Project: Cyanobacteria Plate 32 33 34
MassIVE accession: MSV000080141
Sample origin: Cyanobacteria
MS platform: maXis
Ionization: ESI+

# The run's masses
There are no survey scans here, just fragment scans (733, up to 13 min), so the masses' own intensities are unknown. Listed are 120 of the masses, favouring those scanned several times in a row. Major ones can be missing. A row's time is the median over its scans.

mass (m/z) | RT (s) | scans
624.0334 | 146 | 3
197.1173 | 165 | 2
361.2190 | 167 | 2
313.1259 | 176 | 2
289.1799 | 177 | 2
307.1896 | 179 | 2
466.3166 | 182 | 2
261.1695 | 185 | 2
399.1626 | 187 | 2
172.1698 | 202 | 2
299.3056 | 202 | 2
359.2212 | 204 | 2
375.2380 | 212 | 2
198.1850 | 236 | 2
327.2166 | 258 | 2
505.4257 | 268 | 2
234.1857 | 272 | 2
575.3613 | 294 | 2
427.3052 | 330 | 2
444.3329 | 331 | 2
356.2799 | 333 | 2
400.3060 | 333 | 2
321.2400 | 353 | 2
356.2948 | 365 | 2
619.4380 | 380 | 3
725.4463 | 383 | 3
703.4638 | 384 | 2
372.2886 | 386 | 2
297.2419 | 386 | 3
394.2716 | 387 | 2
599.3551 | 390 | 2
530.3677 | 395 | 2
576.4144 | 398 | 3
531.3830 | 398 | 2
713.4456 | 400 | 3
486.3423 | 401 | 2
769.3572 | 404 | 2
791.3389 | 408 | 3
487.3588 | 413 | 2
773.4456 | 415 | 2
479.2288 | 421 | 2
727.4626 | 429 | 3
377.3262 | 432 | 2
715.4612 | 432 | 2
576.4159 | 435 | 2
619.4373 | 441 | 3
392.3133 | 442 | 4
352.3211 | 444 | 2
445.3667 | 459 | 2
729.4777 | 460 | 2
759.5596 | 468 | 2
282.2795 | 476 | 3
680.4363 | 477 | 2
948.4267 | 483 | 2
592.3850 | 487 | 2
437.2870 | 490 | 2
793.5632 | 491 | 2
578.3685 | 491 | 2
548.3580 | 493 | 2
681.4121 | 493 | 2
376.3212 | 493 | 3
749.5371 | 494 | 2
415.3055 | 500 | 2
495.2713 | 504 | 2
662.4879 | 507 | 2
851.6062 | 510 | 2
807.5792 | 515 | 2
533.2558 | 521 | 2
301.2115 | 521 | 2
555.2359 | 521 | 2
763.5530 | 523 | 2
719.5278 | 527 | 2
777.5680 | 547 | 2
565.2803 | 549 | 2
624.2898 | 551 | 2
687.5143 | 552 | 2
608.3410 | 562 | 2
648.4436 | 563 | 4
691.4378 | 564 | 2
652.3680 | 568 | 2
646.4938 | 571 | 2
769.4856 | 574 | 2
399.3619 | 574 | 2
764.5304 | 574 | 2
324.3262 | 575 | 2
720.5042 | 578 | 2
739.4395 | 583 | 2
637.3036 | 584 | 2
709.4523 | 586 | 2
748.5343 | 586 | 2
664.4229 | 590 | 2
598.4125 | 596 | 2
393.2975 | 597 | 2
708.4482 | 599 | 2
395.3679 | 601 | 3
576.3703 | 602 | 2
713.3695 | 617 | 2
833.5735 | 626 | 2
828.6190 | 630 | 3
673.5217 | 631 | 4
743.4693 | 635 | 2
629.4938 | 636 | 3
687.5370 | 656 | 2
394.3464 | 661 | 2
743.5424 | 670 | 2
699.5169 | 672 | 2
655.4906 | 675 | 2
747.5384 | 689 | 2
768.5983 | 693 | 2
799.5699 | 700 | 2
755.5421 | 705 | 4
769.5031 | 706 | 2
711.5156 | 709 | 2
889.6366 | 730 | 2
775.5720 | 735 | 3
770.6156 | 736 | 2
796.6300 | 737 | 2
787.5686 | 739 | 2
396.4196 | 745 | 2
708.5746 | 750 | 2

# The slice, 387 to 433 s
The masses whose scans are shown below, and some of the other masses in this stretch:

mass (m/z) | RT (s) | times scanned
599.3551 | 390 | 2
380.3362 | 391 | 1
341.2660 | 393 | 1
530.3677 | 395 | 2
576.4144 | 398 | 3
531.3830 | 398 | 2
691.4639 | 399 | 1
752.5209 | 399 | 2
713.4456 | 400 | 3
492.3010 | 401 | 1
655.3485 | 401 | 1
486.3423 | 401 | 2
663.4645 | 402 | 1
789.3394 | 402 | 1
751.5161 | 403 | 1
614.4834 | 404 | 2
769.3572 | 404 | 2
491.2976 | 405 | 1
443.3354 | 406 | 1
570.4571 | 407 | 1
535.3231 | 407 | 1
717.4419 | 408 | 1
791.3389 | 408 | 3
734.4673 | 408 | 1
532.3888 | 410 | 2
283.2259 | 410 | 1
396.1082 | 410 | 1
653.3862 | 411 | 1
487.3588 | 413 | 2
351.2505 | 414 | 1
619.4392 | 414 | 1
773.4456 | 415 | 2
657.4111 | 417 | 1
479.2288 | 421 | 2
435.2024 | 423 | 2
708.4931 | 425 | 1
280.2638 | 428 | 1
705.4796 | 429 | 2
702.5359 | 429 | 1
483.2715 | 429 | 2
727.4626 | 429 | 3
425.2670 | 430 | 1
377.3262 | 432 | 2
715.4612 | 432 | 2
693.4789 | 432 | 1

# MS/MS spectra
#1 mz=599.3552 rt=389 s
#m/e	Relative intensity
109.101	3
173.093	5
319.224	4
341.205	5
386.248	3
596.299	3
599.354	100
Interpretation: C33H52NaO8+; most likely C33H52O8 as [M+Na]+. No structure assigned. Another ion of the same compound would help confirm this. Confidence 0.92.
Peaks: 599.354 = precursor | 319.224 = C18H32NaO3+ | 173.093 = C10H14NaO+ | 109.101 = C8H13+

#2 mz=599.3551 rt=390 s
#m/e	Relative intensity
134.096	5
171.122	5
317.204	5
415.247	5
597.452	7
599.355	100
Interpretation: The ion is C33H52NaO8+. Another ion of the same compound would help confirm this.

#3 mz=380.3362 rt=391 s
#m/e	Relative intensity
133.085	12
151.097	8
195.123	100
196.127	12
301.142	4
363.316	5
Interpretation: Tentatively 3,6,9,12-Tetraoxatetracosan-1-ol, CCCCCCCCCCCCOCCOCCOCCOCCO or a related isomer (C20H42O5, [M+NH4]+). Confidence 0.54.
Peaks: 195.123 = C8H19O5+ | 151.097 = C6H15O4+

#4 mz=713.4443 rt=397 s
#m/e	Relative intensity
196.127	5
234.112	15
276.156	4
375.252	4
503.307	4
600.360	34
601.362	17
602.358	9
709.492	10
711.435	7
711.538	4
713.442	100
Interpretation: C37H62N4NaO8+; most likely C37H62N4O8 as [M+Na]+. No structure assigned. Confidence 0.95.
Peaks: 234.112 = C13H16NO3+
Possible structures for C37H62N4O8 [M+Na]+ (probability): 0.32 Veraguamide G, C=CCCCC1OC(=O)C(C(C)C)N(C)C(=O)C2CCCN2C(=O)C(C(C)CC)OC(=O)C(C(C)C)N(C)C(=O)C(C(C)C)N=C(O)C1C | 0.05 C=CCCCCC1OC(=O)C(C(C)C)N(C)C(=O)C2CCCN2C(=O)C(C(C)CC)OC(=O)C(C(C)C)NC(=O)C(C(C)C)NC(=O)C1C (in silico) | 0.63 something else

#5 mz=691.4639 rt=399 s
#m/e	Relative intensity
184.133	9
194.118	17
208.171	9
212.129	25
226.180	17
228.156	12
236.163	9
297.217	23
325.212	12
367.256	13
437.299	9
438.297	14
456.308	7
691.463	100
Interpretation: Elutes with scan 4, and the two masses fit one molecule, C37H62N4O8, as [M+Na]+ there and [M+H]+ here. So this ion is probably C37H63N4O8+.
Peaks: 691.463 = precursor | 438.297 = C23H40N3O5+ | 325.212 = C17H29N2O4+ | 297.217 = C16H29N2O3+ | 236.163 = C14H22NO2+ | 226.180 = C13H24NO2+ | 212.129 = C11H18NO3+ | 208.171 = C13H22NO+ | 194.118 = C11H16NO2+ | 184.133 = C10H18NO2+
Possible structures for C37H62N4O8 [M+H]+ (probability): 0.44 Veraguamide G, C=CCCCC1OC(=O)C(C(C)C)N(C)C(=O)C2CCCN2C(=O)C(C(C)CC)OC(=O)C(C(C)C)N(C)C(=O)C(C(C)C)N=C(O)C1C | 0.03 C=CCCCCC1OC(=O)C(C(C)C)N(C)C(=O)C2CCCN2C(=O)C(C(C)CC)OC(=O)C(C(C)C)NC(=O)C(C(C)C)NC(=O)C1C (in silico) | 0.53 something else

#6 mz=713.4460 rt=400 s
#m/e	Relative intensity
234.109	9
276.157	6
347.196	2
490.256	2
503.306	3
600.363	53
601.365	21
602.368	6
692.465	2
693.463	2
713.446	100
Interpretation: C37H62N4NaO8+; most likely C37H62N4O8 as [M+Na]+. No structure assigned. Confidence 0.97. Likely class: Peptidomimetics.
Possible structures for C37H62N4O8 [M+Na]+ (probability): 0.32 Veraguamide G, C=CCCCC1OC(=O)C(C(C)C)N(C)C(=O)C2CCCN2C(=O)C(C(C)CC)OC(=O)C(C(C)C)N(C)C(=O)C(C(C)C)N=C(O)C1C | 0.05 C=CCCCCC1OC(=O)C(C(C)C)N(C)C(=O)C2CCCN2C(=O)C(C(C)CC)OC(=O)C(C(C)C)NC(=O)C(C(C)C)NC(=O)C1C (in silico) | 0.63 something else

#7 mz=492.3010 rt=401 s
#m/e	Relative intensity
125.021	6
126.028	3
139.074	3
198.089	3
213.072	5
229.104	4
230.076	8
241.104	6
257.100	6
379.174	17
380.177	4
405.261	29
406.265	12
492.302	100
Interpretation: Unknown.

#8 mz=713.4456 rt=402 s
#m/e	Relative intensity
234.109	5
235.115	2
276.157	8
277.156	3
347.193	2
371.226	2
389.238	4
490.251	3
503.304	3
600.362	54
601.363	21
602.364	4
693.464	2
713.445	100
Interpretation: C37H62N4NaO8+; most likely C37H62N4O8 as [M+Na]+. No structure assigned. Confidence 0.96. Likely class: Peptidomimetics.
Peaks: 713.445 = precursor | 490.251 = C23H37N3NaO7+ | 276.157 = C14H23NNaO3+
Possible structures for C37H62N4O8 [M+Na]+ (probability): 0.32 Veraguamide G, C=CCCCC1OC(=O)C(C(C)C)N(C)C(=O)C2CCCN2C(=O)C(C(C)CC)OC(=O)C(C(C)C)N(C)C(=O)C(C(C)C)N=C(O)C1C | 0.05 C=CCCCCC1OC(=O)C(C(C)C)N(C)C(=O)C2CCCN2C(=O)C(C(C)CC)OC(=O)C(C(C)C)NC(=O)C(C(C)C)NC(=O)C1C (in silico) | 0.63 something else

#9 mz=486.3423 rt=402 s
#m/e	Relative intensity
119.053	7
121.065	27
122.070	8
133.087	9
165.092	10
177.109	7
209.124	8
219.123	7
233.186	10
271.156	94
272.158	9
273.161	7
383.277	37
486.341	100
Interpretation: Low-mass fragments fit 165.092 C10H13O2+, 121.065 C8H9O+.

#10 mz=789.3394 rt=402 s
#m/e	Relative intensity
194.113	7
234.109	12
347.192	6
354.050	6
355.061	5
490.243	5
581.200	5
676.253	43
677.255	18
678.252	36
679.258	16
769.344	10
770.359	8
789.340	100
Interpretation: Ion formula probably C37H59BrN4NaO8+. Another ion of the same compound would help confirm this. Confidence 0.69.
Peaks: 789.340 = precursor | 676.253 = C31H48BrN3NaO7+ | 194.113 = C6H16N3O4+

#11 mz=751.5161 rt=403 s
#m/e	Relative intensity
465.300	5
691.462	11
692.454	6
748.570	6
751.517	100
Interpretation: Ion formula probably C37H76NaO13+. Another ion of the same compound would help confirm this.

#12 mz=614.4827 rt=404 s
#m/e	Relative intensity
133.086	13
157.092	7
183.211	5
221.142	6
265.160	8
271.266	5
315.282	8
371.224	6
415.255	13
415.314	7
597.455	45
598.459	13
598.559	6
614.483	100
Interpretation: C31H68NO10+; most likely C31H64O10 as [M+NH4]+. No structure assigned. This scan alone may not settle the call. Confidence 0.91.
Peaks: 614.483 = precursor | 597.455 = C31H65O10+ (loss of NH3) | 415.255 = C18H39O10+ | 265.160 = C19H21O+ | 221.142 = C13H19NO2+• | 183.211 = C13H27+ | 133.086 = C6H13O3+

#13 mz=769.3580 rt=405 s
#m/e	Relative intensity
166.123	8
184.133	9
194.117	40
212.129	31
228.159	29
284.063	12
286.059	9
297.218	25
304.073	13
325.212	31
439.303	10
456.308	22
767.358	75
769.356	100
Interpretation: Low-mass fragments fit 166.123 C10H16NO+.

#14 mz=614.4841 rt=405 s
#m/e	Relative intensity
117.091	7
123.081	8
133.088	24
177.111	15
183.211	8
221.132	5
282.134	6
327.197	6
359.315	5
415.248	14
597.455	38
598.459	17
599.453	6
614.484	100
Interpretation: The ion is C31H68NO10+. Confidence 0.98.
Peaks: 614.484 = precursor | 597.455 = C31H65O10+ (loss of NH3) | 221.132 = C17H17+ | 183.211 = C13H27+ | 177.111 = C8H17O4+ | 123.081 = C8H11O+ | 117.091 = C6H13O2+

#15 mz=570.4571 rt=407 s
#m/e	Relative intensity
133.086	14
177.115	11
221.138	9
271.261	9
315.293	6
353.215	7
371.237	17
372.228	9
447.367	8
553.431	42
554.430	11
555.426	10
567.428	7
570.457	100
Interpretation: Mass differences fit NH3 to 553.431. Low-mass fragments fit 133.086 C6H13O3+. Commonly read as 133.086 (polyethylene glycol unit), though other structures fit.

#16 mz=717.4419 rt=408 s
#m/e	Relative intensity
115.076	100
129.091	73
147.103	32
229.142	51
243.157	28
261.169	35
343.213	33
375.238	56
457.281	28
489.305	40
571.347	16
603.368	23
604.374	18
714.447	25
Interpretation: C37H65O13+; most likely C37H64O13 as [M+H]+. No structure assigned. Confidence 0.81.
Peaks: 571.347 = C30H51O10+ | 489.305 = C25H45O9+ | 457.281 = C24H41O8+ | 375.238 = C19H35O7+ | 343.213 = C18H31O6+ | 261.169 = C13H25O5+ | 129.091 = C7H13O2+ | 115.076 = C6H11O2+
Possible structures for C37H64O13 [M+H]+ (probability): 0.08 COC(=O)CCCCCOC(=O)CCCCCOC(=O)CCCCCOC(=O)CCCCCOC(=O)CCCCCOC(=O)CCCCCO (in silico) | 0.08 CCC(C)C(=O)OCCOC(=O)CCCCCOC(=O)CCCCCOC(=O)CCCCCOC(=O)CCCCCOC(=O)CCCCCO | 0.84 something else

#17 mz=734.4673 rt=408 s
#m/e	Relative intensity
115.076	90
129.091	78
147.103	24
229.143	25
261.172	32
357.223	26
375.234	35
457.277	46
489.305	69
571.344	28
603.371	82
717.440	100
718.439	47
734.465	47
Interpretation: Elutes with scan 16, and together they fit one molecule, C37H64O13, as [M+H]+ there and [M+NH4]+ here. That would make the ion C37H68NO13+.
Peaks: 734.465 = precursor | 718.439 = C36H64NO13+ (loss of CH4) | 717.440 = C37H65O13+ (loss of NH3) | 603.371 = C31H55O11+ | 571.344 = C30H51O10+ | 489.305 = C25H45O9+ | 457.277 = C24H41O8+ | 357.223 = C26H29O+ | 261.172 = C16H23NO2+• | 229.143 = C12H21O4+ | 147.103 = C10H13N+• | 129.091 = C7H13O2+ | 115.076 = C6H11O2+

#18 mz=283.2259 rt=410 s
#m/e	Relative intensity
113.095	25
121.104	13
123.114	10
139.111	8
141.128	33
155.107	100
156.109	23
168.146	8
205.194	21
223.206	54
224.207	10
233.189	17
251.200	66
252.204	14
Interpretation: A weak lead: FA 16:2;O methyl ester, C17H30O3, [M+H]+. Confidence 0.63.
Peaks: 251.200 = C16H27O2+ (loss of CH4O) | 233.189 = C16H25O+ | 223.206 = C15H27O+ (loss of C2H4O2) | 205.194 = C15H25+ (loss of C2H6O3) | 155.107 = C9H15O2+ | 141.128 = C9H17O+ | 139.111 = C9H15O+ | 113.095 = C7H13O+

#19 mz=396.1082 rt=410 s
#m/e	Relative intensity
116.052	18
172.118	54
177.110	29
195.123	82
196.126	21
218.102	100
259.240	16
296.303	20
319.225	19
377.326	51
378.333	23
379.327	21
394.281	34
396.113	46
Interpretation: Ion formula probably C17H27NNaO2S3+. This scan alone may not settle the call.

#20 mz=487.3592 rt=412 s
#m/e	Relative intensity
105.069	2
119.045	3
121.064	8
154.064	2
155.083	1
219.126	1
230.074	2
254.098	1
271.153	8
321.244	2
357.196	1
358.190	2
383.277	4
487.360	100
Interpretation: Ion formula probably C25H52NaO7+. Another ion of the same compound would help confirm this.

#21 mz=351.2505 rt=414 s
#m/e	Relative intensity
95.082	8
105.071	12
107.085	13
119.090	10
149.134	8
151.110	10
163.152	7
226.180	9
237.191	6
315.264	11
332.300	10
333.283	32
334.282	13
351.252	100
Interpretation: The ion is C19H36NaO4+. Another ion of the same compound would help confirm this.

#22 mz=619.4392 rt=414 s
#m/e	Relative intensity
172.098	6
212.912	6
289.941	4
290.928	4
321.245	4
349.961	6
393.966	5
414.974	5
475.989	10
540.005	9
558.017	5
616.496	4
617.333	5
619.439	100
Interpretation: Ion formula probably C31H64NaO10+. Another ion of the same compound would help confirm this.

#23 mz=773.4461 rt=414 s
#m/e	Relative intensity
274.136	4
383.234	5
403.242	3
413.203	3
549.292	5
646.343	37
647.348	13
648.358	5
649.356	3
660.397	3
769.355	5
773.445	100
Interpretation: C42H62N4NaO8+; most likely C42H62N4O8 as [M+Na]+. No structure assigned. Confidence 0.94.
Peaks: 773.445 = precursor | 648.358 = C35H51N3NaO7+ | 646.343 = C35H49N3NaO7+ | 274.136 = C9H21N3NaO5+
Possible structures for C42H62N4O8 [M+Na]+ (probability): 0.22 C#CCCCC1OC(=O)C(C(C)CC)N(C)C(=O)C2CCCN2C(=O)C(Cc2ccccc2)OC(=O)C(C(C)CC)N(C)C(=O)C(C(C)C)NC(=O)C1C (in silico) | 0.78 something else

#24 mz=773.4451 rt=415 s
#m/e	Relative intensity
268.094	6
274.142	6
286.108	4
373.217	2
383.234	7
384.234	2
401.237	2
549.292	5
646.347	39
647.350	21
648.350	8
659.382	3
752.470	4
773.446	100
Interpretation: C42H62N4NaO8+; most likely C42H62N4O8 as [M+Na]+. No structure assigned. Confidence 0.95.
Peaks: 773.446 = precursor | 647.350 = C35H50N3NaO7+• | 286.108 = C16H16NO4+ | 274.142 = C14H21NNaO3+
Possible structures for C42H62N4O8 [M+Na]+ (probability): 0.22 C#CCCCC1OC(=O)C(C(C)CC)N(C)C(=O)C2CCCN2C(=O)C(Cc2ccccc2)OC(=O)C(C(C)CC)N(C)C(=O)C(C(C)C)NC(=O)C1C (in silico) | 0.78 something else

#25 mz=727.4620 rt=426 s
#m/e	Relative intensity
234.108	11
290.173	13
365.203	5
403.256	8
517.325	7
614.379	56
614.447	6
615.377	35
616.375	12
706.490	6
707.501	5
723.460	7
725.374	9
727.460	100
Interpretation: C38H64N4NaO8+; most likely C38H64N4O8 as [M+Na]+. No structure assigned. Confidence 0.88.
Peaks: 614.447 = C34H61N3NaO5+ | 234.108 = C8H16N3O5+
Possible structures for C38H64N4O8 [M+Na]+ (probability): 0.15 C=CCCCCC1OC(=O)C(C(C)C)N(C)C(=O)C2CCCN2C(=O)C(C(C)CC)OC(=O)C(C(C)C)N(C)C(=O)C(C(C)C)NC(=O)C1C (in silico) | 0.85 something else

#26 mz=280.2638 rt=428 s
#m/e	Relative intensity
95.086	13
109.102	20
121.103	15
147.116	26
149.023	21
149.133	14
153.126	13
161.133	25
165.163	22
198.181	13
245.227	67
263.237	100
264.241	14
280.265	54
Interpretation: The ion is C18H34NO+. Confidence 0.99.
Peaks: 280.265 = precursor | 263.237 = C18H31O+ (loss of NH3) | 245.227 = C18H29+ (loss of H2O + NH3) | 165.163 = C12H21+ | 153.126 = C10H17O+ | 149.133 = C11H17+ | 147.116 = C11H15+ | 109.102 = C8H13+ | 95.086 = C7H11+

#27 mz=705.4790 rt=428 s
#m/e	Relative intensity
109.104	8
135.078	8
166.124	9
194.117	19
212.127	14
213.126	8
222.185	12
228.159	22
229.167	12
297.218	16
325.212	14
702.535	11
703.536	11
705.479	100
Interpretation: Appears at about the same time as scan 25, and the two masses fit one molecule, C38H64N4O8, as [M+Na]+ there and [M+H]+ here. That would make the ion C38H65N4O8+.
Peaks: 705.479 = precursor | 325.212 = C17H29N2O4+ | 297.218 = C16H29N2O3+ | 229.167 = C10H21N4O2+ | 228.159 = C12H22NO3+ | 222.185 = C14H24NO+ | 194.117 = C11H16NO2+ | 135.078 = C7H9N3+•

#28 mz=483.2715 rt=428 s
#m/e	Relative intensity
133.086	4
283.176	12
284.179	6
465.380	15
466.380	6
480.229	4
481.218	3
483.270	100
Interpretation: The ion is C27H40NaO6+. Another ion of the same compound would help confirm this.

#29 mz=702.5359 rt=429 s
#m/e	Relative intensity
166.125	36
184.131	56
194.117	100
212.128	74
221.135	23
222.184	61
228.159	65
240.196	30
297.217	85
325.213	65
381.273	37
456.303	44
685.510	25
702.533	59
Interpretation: Mass differences fit NH3 to 685.510.

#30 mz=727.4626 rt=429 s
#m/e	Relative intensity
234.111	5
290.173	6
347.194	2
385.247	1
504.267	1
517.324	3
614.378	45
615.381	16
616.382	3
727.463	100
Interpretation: C38H64N4NaO8+; most likely C38H64N4O8 as [M+Na]+. No structure assigned. Confidence 0.99.
Possible structures for C38H64N4O8 [M+Na]+ (probability): 0.11 C=CCCCCC1OC(=O)C(C(C)C)N(C)C(=O)C2CCCN2C(=O)C(C(C)CC)OC(=O)C(C(C)C)N(C)C(=O)C(C(C)C)NC(=O)C1C (in silico) | 0.89 something else

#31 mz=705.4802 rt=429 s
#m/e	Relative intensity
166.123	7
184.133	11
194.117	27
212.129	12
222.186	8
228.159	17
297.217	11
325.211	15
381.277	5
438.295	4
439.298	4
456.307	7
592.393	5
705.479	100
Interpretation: Appears at about the same time as scan 25, and the two masses fit one molecule, C38H64N4O8, as [M+Na]+ there and [M+H]+ here. The ion is then C38H65N4O8+.
Peaks: 705.479 = precursor | 592.393 = C32H54N3O7+ | 456.307 = C23H42N3O6+ | 439.298 = C20H43N2O8+ | 438.295 = C23H40N3O5+ | 381.277 = C26H37O2+ | 325.211 = C17H29N2O4+ | 297.217 = C16H29N2O3+ | 228.159 = C12H22NO3+ | 222.186 = C14H24NO+ | 212.129 = C11H18NO3+ | 194.117 = C11H16NO2+ | 184.133 = C10H18NO2+ | 166.123 = C10H16NO+

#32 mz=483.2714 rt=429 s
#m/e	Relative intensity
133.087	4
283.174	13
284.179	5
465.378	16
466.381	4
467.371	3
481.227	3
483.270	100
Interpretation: The ion is C27H40NaO6+. Another ion of the same compound would help confirm this.

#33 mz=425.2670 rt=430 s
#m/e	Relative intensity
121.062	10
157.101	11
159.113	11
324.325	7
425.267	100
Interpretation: Ion formula probably C25H38NaO4+. Confidence 0.50.
Peaks: 425.267 = precursor | 157.101 = C12H13+ | 121.062 = C6H10NaO+
Possible structures for C25H38O4 [M+Na]+ (probability): 0.14 C=CC1CCC2C3CCC4CC(OC(C)=O)CCC4(COC(C)=O)C3CCC12C | 0.86 something else

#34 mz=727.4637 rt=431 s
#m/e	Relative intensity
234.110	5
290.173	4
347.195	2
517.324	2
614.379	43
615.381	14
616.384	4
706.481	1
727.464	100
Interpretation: C38H64N4NaO8+; most likely C38H64N4O8 as [M+Na]+. No structure assigned. Confidence 0.99. Likely class: Peptidomimetics.
Peaks: 727.464 = precursor | 234.110 = C11H17NNaO3+
Possible structures for C38H64N4O8 [M+Na]+ (probability): 0.11 C=CCCCCC1OC(=O)C(C(C)C)N(C)C(=O)C2CCCN2C(=O)C(C(C)CC)OC(=O)C(C(C)C)N(C)C(=O)C(C(C)C)NC(=O)C1C (in silico) | 0.89 something else

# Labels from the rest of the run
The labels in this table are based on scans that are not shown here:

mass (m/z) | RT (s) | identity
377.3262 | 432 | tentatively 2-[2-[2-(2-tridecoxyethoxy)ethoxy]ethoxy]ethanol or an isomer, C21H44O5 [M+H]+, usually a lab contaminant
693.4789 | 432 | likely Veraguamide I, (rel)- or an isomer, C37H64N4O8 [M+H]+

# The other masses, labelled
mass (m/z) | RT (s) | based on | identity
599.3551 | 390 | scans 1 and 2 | probably C33H52O8 [M+Na]+
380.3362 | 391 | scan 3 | tentatively 3,6,9,12-Tetraoxatetracosan-1-ol or an isomer, C20H42O5 [M+NH4]+, usually a lab contaminant
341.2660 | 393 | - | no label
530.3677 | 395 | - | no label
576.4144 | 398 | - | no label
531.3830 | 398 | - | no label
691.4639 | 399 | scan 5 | probably C37H62N4O8 [M+H]+
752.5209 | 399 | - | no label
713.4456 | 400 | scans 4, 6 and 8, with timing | probably [M+Na]+ of the molecule that gives 691.4639 (C37H62N4O8)
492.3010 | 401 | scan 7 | no label
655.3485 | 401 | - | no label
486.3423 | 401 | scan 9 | no label
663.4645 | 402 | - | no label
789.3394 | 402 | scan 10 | tentatively C37H59BrN4NaO8+
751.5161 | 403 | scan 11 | tentatively C37H76NaO13+
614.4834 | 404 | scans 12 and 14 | probably C31H64O10 [M+NH4]+
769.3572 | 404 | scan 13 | no label
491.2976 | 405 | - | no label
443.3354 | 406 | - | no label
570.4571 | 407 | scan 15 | no label
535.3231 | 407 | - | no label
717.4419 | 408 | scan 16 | probably C37H64O13 [M+H]+
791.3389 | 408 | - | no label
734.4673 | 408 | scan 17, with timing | probably [M+NH4]+ of the molecule that gives 717.4419 (C37H64O13)
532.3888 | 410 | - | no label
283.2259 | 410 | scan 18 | tentatively FA 16:2;O methyl ester, C17H30O3 [M+H]+
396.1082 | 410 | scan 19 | tentatively C17H27NNaO2S3+
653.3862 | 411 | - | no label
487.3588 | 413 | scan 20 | tentatively C25H52NaO7+
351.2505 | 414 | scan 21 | probably C19H36NaO4+
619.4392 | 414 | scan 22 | tentatively C31H64NaO10+
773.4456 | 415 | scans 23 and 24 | probably C42H62N4O8 [M+Na]+
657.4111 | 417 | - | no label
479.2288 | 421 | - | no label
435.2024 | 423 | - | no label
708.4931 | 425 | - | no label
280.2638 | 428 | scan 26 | C18H34NO+
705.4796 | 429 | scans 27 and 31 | probably C38H64N4O8 [M+H]+
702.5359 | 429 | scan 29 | no label
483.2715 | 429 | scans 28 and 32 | probably C27H40NaO6+
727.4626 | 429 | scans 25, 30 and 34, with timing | probably [M+Na]+ of the molecule that gives 705.4796 (C38H64N4O8)
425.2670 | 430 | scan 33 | tentatively C25H38NaO4+
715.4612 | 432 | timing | probably [M+Na]+ of the molecule that gives 693.4789 (likely Veraguamide I, (rel)- or an isomer)

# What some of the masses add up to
- At 399 s, 2 masses probably come from one molecule, C37H62N4O8: 691.4639 [M+H]+ and 713.4456 [M+Na]+.
- At 408 s, 2 masses probably come from one molecule, C37H64O13: 717.4419 [M+H]+ and 734.4673 [M+NH4]+.
- At 429 s, 2 masses probably come from one molecule, C38H64N4O8: 705.4796 [M+H]+ and 727.4626 [M+Na]+.
- At 432 s, 2 masses probably come from one molecule, likely Veraguamide I, (rel)- or an isomer (C37H64N4O8): 693.4789 [M+H]+ and 715.4612 [M+Na]+.